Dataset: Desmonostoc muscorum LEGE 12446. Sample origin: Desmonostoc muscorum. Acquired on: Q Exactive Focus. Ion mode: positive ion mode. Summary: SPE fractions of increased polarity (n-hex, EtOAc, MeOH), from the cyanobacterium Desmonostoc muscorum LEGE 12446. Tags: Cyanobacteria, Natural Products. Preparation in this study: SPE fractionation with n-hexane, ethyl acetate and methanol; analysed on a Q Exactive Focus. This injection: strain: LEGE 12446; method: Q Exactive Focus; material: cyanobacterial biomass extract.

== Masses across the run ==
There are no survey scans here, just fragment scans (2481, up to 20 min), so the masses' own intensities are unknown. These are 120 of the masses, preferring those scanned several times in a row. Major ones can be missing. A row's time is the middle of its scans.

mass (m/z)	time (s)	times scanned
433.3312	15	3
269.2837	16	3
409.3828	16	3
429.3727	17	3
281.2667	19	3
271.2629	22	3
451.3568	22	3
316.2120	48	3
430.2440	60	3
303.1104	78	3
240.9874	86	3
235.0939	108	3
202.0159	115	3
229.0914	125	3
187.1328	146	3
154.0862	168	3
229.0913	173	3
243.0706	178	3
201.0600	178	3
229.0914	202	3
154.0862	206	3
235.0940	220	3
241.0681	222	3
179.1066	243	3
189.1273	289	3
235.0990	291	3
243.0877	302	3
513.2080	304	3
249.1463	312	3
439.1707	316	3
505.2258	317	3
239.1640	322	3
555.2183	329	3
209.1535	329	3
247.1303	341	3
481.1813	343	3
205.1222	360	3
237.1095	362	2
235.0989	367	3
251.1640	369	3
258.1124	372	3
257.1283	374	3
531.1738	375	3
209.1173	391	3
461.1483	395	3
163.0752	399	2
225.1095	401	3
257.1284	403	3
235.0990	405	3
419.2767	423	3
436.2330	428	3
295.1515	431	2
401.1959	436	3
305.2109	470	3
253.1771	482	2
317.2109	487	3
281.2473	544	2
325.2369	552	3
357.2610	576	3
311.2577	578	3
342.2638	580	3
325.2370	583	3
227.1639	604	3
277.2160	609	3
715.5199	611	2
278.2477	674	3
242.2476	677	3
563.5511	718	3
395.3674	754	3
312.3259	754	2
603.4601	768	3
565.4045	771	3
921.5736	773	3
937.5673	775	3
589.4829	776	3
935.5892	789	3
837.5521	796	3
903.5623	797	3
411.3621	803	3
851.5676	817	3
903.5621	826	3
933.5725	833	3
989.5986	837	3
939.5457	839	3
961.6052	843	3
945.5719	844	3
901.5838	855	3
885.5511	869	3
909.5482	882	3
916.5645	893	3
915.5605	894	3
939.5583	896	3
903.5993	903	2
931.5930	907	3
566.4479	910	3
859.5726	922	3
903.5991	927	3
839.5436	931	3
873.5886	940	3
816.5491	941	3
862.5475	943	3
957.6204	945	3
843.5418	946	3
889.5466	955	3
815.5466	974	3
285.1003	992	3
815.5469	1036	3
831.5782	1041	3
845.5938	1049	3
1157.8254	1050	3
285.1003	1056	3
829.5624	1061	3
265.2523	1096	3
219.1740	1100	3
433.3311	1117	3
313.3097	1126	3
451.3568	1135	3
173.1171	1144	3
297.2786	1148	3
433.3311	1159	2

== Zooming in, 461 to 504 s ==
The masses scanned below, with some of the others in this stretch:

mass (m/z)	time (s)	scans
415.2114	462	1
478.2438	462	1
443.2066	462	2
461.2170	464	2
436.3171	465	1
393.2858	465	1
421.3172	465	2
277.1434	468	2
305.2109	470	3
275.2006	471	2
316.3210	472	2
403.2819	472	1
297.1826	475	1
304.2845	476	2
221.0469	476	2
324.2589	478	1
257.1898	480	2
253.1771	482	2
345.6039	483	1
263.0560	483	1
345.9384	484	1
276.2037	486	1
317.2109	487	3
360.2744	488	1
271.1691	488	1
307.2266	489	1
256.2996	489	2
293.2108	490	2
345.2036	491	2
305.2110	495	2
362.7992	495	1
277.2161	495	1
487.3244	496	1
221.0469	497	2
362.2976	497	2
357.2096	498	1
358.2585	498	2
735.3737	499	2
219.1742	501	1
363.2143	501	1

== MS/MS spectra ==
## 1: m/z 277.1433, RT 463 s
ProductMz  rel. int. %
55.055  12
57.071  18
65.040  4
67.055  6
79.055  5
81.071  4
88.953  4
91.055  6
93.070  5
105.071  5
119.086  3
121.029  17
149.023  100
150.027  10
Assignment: Likely formula C16H20O4 ([M+H]+, ion C16H21O4+). Estimated probability 0.79.
Fragment ions: 149.023 C8H5O3+; 121.029 C7H5O2+; 105.071 C8H9+; 93.070 C7H9+; 91.055 C7H7+; 79.055 C6H7+; 67.055 C5H7+; 57.071 C4H9+; 55.055 C4H7+

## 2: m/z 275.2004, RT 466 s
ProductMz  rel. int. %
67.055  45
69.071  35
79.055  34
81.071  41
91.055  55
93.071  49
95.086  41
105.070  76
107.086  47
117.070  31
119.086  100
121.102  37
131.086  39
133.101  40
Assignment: Ion formula C18H27O2+; adduct and structure open. Estimated probability 1.00. Class: Fatty Acyls.
Fragment ions: 133.101 C10H13+; 131.086 C10H11+; 121.102 C9H13+; 119.086 C9H11+; 117.070 C9H9+; 107.086 C8H11+; 105.070 C8H9+; 95.086 C7H11+; 93.071 C7H9+; 91.055 C7H7+; 81.071 C6H9+; 79.055 C6H7+; 69.071 C5H9+; 67.055 C5H7+

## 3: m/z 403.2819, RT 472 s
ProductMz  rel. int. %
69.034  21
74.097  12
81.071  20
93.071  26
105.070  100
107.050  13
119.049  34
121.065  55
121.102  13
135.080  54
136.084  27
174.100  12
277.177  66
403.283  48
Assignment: By mass alone: 121.102 C9H13+, 121.065 C8H9O+, 119.049 C8H7O+, 107.050 C7H7O+, 105.070 C8H9+, 93.071 C7H9+, 81.071 C6H9+, 74.097 C4H12N+.

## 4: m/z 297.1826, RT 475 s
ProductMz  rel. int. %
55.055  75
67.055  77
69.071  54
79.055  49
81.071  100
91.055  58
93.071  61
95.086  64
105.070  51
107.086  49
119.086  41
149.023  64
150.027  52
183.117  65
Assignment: Ion formula C18H26NaO2+; adduct and structure open. Another ion of the same compound would help confirm this. Estimated probability 0.97.
Fragment ions: 119.086 C9H11+; 107.086 C8H11+; 105.070 C8H9+; 95.086 C7H11+; 93.071 C7H9+; 91.055 C7H7+; 81.071 C6H9+; 79.055 C6H7+; 69.071 C5H9+; 67.055 C5H7+; 55.055 C4H7+

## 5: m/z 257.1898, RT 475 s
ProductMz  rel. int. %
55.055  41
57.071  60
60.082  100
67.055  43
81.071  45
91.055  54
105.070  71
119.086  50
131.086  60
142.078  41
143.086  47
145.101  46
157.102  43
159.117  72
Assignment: Ion formula C18H25O+; adduct and structure open. Another ion of the same compound would help confirm this. Estimated probability 0.97.
Fragment ions: 157.102 C12H13+; 145.101 C11H13+; 143.086 C11H11+; 142.078 C11H10+•; 131.086 C10H11+; 119.086 C9H11+; 105.070 C8H9+; 91.055 C7H7+; 81.071 C6H9+; 67.055 C5H7+; 57.071 C4H9+; 55.055 C4H7+

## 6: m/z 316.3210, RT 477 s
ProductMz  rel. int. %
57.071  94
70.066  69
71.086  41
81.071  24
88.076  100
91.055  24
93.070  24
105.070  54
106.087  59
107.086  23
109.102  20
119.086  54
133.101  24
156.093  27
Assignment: Best ion formula, uncertain: C19H42NO2+. A better scan would help confirm this. Estimated probability 0.88.
Fragment ions: 109.102 C8H13+; 107.086 C8H11+; 93.070 C7H9+; 81.071 C6H9+; 71.086 C5H11+; 57.071 C4H9+

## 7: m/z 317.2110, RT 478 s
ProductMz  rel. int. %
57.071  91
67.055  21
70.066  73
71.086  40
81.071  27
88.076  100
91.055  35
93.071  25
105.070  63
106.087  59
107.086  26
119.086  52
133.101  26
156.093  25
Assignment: By mass alone: 119.086 C9H11+, 106.087 C4H12NO2+, 105.070 C8H9+, 93.071 C7H9+, 91.055 C7H7+, 88.076 C4H10NO+, 81.071 C6H9+, 71.086 C5H11+, 70.066 C4H8N+. Often a marker: 91.055 (benzyl or tropylium), 70.066 (proline immonium); isomers are possible.

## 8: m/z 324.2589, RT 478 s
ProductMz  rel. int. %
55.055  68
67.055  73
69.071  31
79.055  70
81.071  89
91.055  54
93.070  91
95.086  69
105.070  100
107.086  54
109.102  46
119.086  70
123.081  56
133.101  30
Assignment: By mass alone: 123.081 C8H11O+, 119.086 C9H11+, 109.102 C8H13+, 107.086 C8H11+, 105.070 C8H9+, 95.086 C7H11+, 93.070 C7H9+, 91.055 C7H7+, 81.071 C6H9+, 79.055 C6H7+. Often a marker: 91.055 (benzyl or tropylium); isomers are possible.

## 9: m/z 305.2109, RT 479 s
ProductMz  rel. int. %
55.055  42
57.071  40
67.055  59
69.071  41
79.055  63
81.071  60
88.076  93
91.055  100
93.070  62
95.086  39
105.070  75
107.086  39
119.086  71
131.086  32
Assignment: Ion formula C19H29O3+; adduct and structure open. Estimated probability 1.00.
Fragment ions: 131.086 C10H11+; 119.086 C9H11+; 107.086 C8H11+; 105.070 C8H9+; 95.086 C7H11+; 93.070 C7H9+; 91.055 C7H7+; 81.071 C6H9+; 79.055 C6H7+; 69.071 C5H9+; 67.055 C5H7+; 57.071 C4H9+; 55.055 C4H7+

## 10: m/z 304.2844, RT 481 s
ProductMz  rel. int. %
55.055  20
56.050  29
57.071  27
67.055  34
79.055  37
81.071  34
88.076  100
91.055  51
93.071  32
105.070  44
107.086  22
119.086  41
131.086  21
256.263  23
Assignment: Best ion formula, uncertain: C17H38NO3+. A better scan would help confirm this. Estimated probability 0.79.
Chance of each structure for C17H37NO3 [M+H]+: 0.42 N,N-bis(2-hydroxyethyl)tridecan-1-amine oxide, CCCCCCCCCCCCC[N+]([O-])(CCO)CCO; 0.58 other
Fragment ions: 119.086 C9H11+; 107.086 C8H11+; 105.070 C8H9+; 93.071 C7H9+; 91.055 C7H7+; 88.076 C4H10NO+; 81.071 C6H9+; 79.055 C6H7+; 67.055 C5H7+; 57.071 C4H9+; 56.050 C3H6N+; 55.055 C4H7+

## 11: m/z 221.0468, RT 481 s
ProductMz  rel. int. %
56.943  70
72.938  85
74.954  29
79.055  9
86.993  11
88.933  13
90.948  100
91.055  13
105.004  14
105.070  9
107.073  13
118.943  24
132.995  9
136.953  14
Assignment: Reads as inorganic or metal-containing ion. Estimated probability 0.80.

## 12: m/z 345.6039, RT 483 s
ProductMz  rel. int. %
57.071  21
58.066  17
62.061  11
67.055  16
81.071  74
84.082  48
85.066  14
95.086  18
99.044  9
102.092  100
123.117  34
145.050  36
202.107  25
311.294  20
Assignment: By mass alone: 123.117 C9H15+, 102.092 C5H12NO+, 99.044 C5H7O2+, 95.086 C7H11+, 85.066 C5H9O+, 84.082 C5H10N+, 81.071 C6H9+. Often a marker: 84.082 (lysine or pipecolate immonium); isomers are possible.

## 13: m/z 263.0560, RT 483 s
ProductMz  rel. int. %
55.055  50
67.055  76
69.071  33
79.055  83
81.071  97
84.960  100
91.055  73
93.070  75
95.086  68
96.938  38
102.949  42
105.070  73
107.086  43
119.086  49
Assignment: Reads as inorganic or metal-containing ion. A better scan would help confirm this. Estimated probability 0.78.

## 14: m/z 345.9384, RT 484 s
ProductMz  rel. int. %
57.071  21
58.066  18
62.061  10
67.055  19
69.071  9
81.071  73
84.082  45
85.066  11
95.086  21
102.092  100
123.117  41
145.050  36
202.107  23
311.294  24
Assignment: By mass alone: 102.092 C5H12NO+, 95.086 C7H11+, 85.066 C5H9O+, 84.082 C5H10N+, 81.071 C6H9+, 69.071 C5H9+. Often a marker: 84.082 (lysine or pipecolate immonium); isomers are possible.

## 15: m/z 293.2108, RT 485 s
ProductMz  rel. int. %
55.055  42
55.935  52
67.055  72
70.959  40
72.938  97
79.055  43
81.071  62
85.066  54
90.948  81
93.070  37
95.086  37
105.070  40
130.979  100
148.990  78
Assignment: Ion formula C18H29O3+; adduct and structure open. Estimated probability 0.96.
Fragment ions: 105.070 C8H9+; 95.086 C7H11+; 93.070 C7H9+; 85.066 C5H9O+; 81.071 C6H9+; 79.055 C6H7+; 67.055 C5H7+; 55.055 C4H7+

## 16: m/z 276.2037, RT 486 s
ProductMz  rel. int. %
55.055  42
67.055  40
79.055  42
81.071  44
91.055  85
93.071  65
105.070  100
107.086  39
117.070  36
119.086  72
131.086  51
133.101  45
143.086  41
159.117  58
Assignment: By mass alone: 107.086 C8H11+, 93.071 C7H9+, 81.071 C6H9+, 79.055 C6H7+.

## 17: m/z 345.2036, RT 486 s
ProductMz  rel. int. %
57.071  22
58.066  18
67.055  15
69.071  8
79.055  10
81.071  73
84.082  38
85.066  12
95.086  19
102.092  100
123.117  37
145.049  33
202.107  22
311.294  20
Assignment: By mass alone: 123.117 C9H15+, 102.092 C5H12NO+, 95.086 C7H11+, 85.066 C5H9O+, 84.082 C5H10N+, 81.071 C6H9+, 79.055 C6H7+. Often a marker: 84.082 (lysine or pipecolate immonium); isomers are possible.

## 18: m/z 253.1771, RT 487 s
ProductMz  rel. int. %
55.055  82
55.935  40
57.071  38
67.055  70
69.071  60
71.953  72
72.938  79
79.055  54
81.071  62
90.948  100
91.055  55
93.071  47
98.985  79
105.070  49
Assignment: By mass alone: 69.071 C5H9+.

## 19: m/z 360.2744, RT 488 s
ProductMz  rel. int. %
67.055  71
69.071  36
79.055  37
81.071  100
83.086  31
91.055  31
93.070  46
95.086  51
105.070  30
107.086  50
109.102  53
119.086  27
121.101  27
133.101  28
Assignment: Ion formula C19H38NO5+; adduct and structure open. Estimated probability 1.00. Class: Fatty Acyls.
Fragment ions: 133.101 C10H13+; 121.101 C9H13+; 119.086 C9H11+; 109.102 C8H13+; 107.086 C8H11+; 105.070 C8H9+; 95.086 C7H11+; 93.070 C7H9+; 91.055 C7H7+; 83.086 C6H11+; 81.071 C6H9+; 79.055 C6H7+; 69.071 C5H9+; 67.055 C5H7+

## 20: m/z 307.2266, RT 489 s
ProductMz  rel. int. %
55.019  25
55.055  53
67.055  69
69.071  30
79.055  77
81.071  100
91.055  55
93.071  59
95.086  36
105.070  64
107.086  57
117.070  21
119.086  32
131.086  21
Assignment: Ion formula C19H31O3+; adduct and structure open. Estimated probability 1.00.
Fragment ions: 131.086 C10H11+; 119.086 C9H11+; 117.070 C9H9+; 107.086 C8H11+; 105.070 C8H9+; 95.086 C7H11+; 93.071 C7H9+; 91.055 C7H7+; 81.071 C6H9+; 79.055 C6H7+; 69.071 C5H9+; 67.055 C5H7+; 55.055 C4H7+; 55.019 C3H3O+

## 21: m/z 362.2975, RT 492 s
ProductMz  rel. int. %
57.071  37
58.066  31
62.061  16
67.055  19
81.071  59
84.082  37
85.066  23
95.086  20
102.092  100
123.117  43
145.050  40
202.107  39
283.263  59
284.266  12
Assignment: By mass alone: 123.117 C9H15+, 102.092 C5H12NO+, 95.086 C7H11+, 85.066 C5H9O+, 84.082 C5H10N+, 81.071 C6H9+, 67.055 C5H7+. Often a marker: 84.082 (lysine or pipecolate immonium); isomers are possible.

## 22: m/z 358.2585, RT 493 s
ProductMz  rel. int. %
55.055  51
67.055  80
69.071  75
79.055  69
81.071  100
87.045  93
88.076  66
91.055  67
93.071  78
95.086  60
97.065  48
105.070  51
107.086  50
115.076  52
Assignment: Ion formula C19H36NO5+; adduct and structure open. Estimated probability 1.00.
Fragment ions: 115.076 C6H11O2+; 107.086 C8H11+; 105.070 C8H9+; 97.065 C6H9O+; 95.086 C7H11+; 93.071 C7H9+; 91.055 C7H7+; 87.045 C4H7O2+; 81.071 C6H9+; 79.055 C6H7+; 69.071 C5H9+; 67.055 C5H7+; 55.055 C4H7+

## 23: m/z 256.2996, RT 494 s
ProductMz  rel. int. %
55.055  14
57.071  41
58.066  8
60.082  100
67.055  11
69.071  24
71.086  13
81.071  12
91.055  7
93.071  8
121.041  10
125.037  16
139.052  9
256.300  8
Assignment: Ion formula C17H38N+; adduct and structure open. Estimated probability 1.00.
Fragment ions: 256.300 C17H38N+ (precursor); 71.086 C5H11+; 69.071 C5H9+; 57.071 C4H9+; 55.055 C4H7+

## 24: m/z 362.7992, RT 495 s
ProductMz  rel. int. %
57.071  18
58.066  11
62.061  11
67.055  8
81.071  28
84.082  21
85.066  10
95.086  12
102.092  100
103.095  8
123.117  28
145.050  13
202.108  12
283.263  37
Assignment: By mass alone: 102.092 C5H12NO+, 95.086 C7H11+, 85.066 C5H9O+, 84.082 C5H10N+, 81.071 C6H9+, 67.055 C5H7+. Often a marker: 84.082 (lysine or pipecolate immonium); isomers are possible.

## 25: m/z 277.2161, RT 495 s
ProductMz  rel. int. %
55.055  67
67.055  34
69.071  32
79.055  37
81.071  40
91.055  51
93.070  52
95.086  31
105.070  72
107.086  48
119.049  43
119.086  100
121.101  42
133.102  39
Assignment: Ion formula C18H29O2+; adduct and structure open. Estimated probability 1.00.
Fragment ions: 133.102 C10H13+; 121.101 C9H13+; 119.086 C9H11+; 119.049 C8H7O+; 107.086 C8H11+; 105.070 C8H9+; 95.086 C7H11+; 93.070 C7H9+; 91.055 C7H7+; 81.071 C6H9+; 79.055 C6H7+; 69.071 C5H9+; 67.055 C5H7+; 55.055 C4H7+

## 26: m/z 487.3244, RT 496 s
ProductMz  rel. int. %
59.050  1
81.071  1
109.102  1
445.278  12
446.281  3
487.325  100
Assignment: By mass alone: 109.102 C8H13+, 81.071 C6H9+.

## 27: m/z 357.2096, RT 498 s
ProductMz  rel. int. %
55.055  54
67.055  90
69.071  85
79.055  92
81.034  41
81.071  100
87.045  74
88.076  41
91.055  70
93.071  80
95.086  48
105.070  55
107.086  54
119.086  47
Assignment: By mass alone: 119.086 C9H11+, 107.086 C8H11+, 105.070 C8H9+, 95.086 C7H11+, 93.071 C7H9+, 91.055 C7H7+, 88.076 C4H10NO+, 87.045 C4H7O2+, 81.071 C6H9+, 81.034 C5H5O+, 79.055 C6H7+. Often a marker: 91.055 (benzyl or tropylium); isomers are possible.

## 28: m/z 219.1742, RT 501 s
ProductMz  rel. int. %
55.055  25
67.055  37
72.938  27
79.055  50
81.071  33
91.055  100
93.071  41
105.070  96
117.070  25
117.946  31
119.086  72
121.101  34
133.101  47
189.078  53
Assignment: Ion formula C15H23O+; adduct and structure open. Estimated probability 1.00.
Fragment ions: 133.101 C10H13+ (loss of C5H10O); 121.101 C9H13+ (loss of C6H10O); 119.086 C9H11+; 117.070 C9H9+; 105.070 C8H9+; 93.071 C7H9+; 91.055 C7H7+; 81.071 C6H9+; 79.055 C6H7+; 67.055 C5H7+; 55.055 C4H7+

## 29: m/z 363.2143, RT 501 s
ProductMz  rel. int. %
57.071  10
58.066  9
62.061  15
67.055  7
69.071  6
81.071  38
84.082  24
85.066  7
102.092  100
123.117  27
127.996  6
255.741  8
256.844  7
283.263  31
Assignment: By mass alone: 102.092 C5H12NO+, 85.066 C5H9O+, 84.082 C5H10N+, 81.071 C6H9+, 69.071 C5H9+, 67.055 C5H7+. Often a marker: 84.082 (lysine or pipecolate immonium); isomers are possible.

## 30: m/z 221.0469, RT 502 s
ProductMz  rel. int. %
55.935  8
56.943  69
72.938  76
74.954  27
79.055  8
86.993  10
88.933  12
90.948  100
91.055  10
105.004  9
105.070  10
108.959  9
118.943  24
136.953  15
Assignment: Reads as inorganic or metal-containing ion. Estimated probability 0.80.

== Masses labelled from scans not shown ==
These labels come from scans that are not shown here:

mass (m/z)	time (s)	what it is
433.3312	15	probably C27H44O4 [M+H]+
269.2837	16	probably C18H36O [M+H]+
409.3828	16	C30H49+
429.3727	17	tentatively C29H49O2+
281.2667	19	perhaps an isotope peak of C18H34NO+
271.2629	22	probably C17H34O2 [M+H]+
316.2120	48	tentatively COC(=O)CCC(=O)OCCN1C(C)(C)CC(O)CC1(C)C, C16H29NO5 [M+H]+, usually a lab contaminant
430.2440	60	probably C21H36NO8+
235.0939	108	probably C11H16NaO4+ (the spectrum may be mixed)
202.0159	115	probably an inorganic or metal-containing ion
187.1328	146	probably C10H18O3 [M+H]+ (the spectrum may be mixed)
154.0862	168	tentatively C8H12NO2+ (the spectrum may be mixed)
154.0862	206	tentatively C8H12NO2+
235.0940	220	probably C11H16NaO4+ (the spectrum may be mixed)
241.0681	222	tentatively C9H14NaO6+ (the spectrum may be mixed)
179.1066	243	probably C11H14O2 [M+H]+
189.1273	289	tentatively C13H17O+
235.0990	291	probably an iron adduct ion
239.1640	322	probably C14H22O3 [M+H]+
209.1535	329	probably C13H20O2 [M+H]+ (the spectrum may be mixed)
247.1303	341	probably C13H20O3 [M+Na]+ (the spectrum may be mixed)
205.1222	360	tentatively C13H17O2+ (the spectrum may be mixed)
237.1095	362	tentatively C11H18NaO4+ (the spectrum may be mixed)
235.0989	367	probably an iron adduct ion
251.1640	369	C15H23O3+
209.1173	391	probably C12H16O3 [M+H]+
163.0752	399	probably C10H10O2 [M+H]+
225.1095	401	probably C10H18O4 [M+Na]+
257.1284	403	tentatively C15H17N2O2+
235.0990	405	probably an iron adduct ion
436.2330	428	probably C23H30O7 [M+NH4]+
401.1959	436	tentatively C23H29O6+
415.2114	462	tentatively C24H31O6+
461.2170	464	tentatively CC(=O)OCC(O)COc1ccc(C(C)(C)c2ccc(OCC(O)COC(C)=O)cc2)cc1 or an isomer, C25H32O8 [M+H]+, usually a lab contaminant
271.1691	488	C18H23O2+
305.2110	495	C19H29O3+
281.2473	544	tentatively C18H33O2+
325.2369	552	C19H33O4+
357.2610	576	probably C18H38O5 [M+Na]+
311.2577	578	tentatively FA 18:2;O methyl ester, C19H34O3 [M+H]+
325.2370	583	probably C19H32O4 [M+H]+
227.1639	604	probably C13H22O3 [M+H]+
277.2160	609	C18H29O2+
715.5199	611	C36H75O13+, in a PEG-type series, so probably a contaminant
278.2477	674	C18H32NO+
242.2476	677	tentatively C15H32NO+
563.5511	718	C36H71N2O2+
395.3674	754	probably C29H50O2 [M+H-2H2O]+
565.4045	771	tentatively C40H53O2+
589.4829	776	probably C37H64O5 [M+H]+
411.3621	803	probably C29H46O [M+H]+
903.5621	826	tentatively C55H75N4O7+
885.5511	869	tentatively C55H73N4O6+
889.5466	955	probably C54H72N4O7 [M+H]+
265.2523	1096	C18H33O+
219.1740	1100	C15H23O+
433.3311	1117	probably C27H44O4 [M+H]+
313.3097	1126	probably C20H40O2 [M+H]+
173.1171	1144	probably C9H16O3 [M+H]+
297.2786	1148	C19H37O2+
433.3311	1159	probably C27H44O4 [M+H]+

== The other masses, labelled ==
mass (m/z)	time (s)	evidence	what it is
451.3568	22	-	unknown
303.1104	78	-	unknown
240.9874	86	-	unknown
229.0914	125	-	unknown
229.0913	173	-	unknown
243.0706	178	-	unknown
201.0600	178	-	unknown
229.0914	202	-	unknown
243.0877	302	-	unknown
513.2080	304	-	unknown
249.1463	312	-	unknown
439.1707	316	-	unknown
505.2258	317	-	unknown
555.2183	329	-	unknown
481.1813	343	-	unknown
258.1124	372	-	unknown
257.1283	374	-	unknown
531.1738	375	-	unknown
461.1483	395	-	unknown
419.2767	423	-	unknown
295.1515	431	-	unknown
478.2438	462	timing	probably [M+NH4]+ of the molecule that gives 461.2170 (C25H32O8), usually a lab contaminant
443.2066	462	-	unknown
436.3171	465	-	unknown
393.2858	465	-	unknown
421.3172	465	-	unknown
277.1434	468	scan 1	probably C16H20O4 [M+H]+
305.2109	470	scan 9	C19H29O3+
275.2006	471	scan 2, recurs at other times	C18H27O2+ (perhaps background, or a peak's tail)
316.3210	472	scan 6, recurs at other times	tentatively C19H42NO2+ (perhaps background, or a peak's tail)
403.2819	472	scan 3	unknown
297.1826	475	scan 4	probably C18H26NaO2+
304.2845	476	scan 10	tentatively C17H38NO3+
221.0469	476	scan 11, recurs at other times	probably an inorganic or metal-containing ion (perhaps background, or a peak's tail)
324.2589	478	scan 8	unknown
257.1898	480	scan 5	probably C18H25O+
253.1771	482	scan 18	unknown
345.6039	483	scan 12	unknown
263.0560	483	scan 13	probably an inorganic or metal-containing ion
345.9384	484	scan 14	unknown
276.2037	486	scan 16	unknown
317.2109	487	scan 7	unknown
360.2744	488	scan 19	C19H38NO5+
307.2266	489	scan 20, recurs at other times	C19H31O3+ (perhaps background, or a peak's tail)
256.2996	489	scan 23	C17H38N+
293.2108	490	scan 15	C18H29O3+
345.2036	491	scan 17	unknown
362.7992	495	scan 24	unknown
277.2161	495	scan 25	C18H29O2+
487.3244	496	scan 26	unknown
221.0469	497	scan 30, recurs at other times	probably an inorganic or metal-containing ion (perhaps background, or a peak's tail)
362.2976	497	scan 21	unknown
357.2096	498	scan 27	unknown
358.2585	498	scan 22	C19H36NO5+
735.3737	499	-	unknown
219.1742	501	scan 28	C15H23O+
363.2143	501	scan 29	unknown
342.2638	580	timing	probably [M+NH4]+ of the molecule that gives 325.2370 (C19H32O4)
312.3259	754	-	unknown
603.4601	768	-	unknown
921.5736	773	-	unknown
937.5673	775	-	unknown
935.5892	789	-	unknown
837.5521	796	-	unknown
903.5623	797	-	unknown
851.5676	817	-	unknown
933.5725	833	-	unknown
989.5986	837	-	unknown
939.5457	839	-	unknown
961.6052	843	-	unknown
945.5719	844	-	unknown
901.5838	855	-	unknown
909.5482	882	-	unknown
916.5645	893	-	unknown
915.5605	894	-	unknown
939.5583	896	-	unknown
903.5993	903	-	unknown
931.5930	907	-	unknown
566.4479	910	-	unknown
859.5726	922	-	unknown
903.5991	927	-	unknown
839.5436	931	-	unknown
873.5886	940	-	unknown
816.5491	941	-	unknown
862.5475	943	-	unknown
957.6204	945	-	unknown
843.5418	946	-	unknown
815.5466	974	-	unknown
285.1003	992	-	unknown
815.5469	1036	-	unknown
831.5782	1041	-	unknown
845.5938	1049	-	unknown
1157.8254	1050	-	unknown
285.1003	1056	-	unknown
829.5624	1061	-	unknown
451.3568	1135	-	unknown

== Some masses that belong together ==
- At 464 s, 2 masses probably come from one molecule, tentatively CC(=O)OCC(O)COc1ccc(C(C)(C)c2ccc(OCC(O)COC(C)=O)cc2)cc1 or an isomer (C25H32O8), usually a lab contaminant: 461.2170 [M+H]+ and 478.2438 [M+NH4]+.
- At 583 s, 2 masses probably come from one molecule, C19H32O4: 325.2370 [M+H]+ and 342.2638 [M+NH4]+.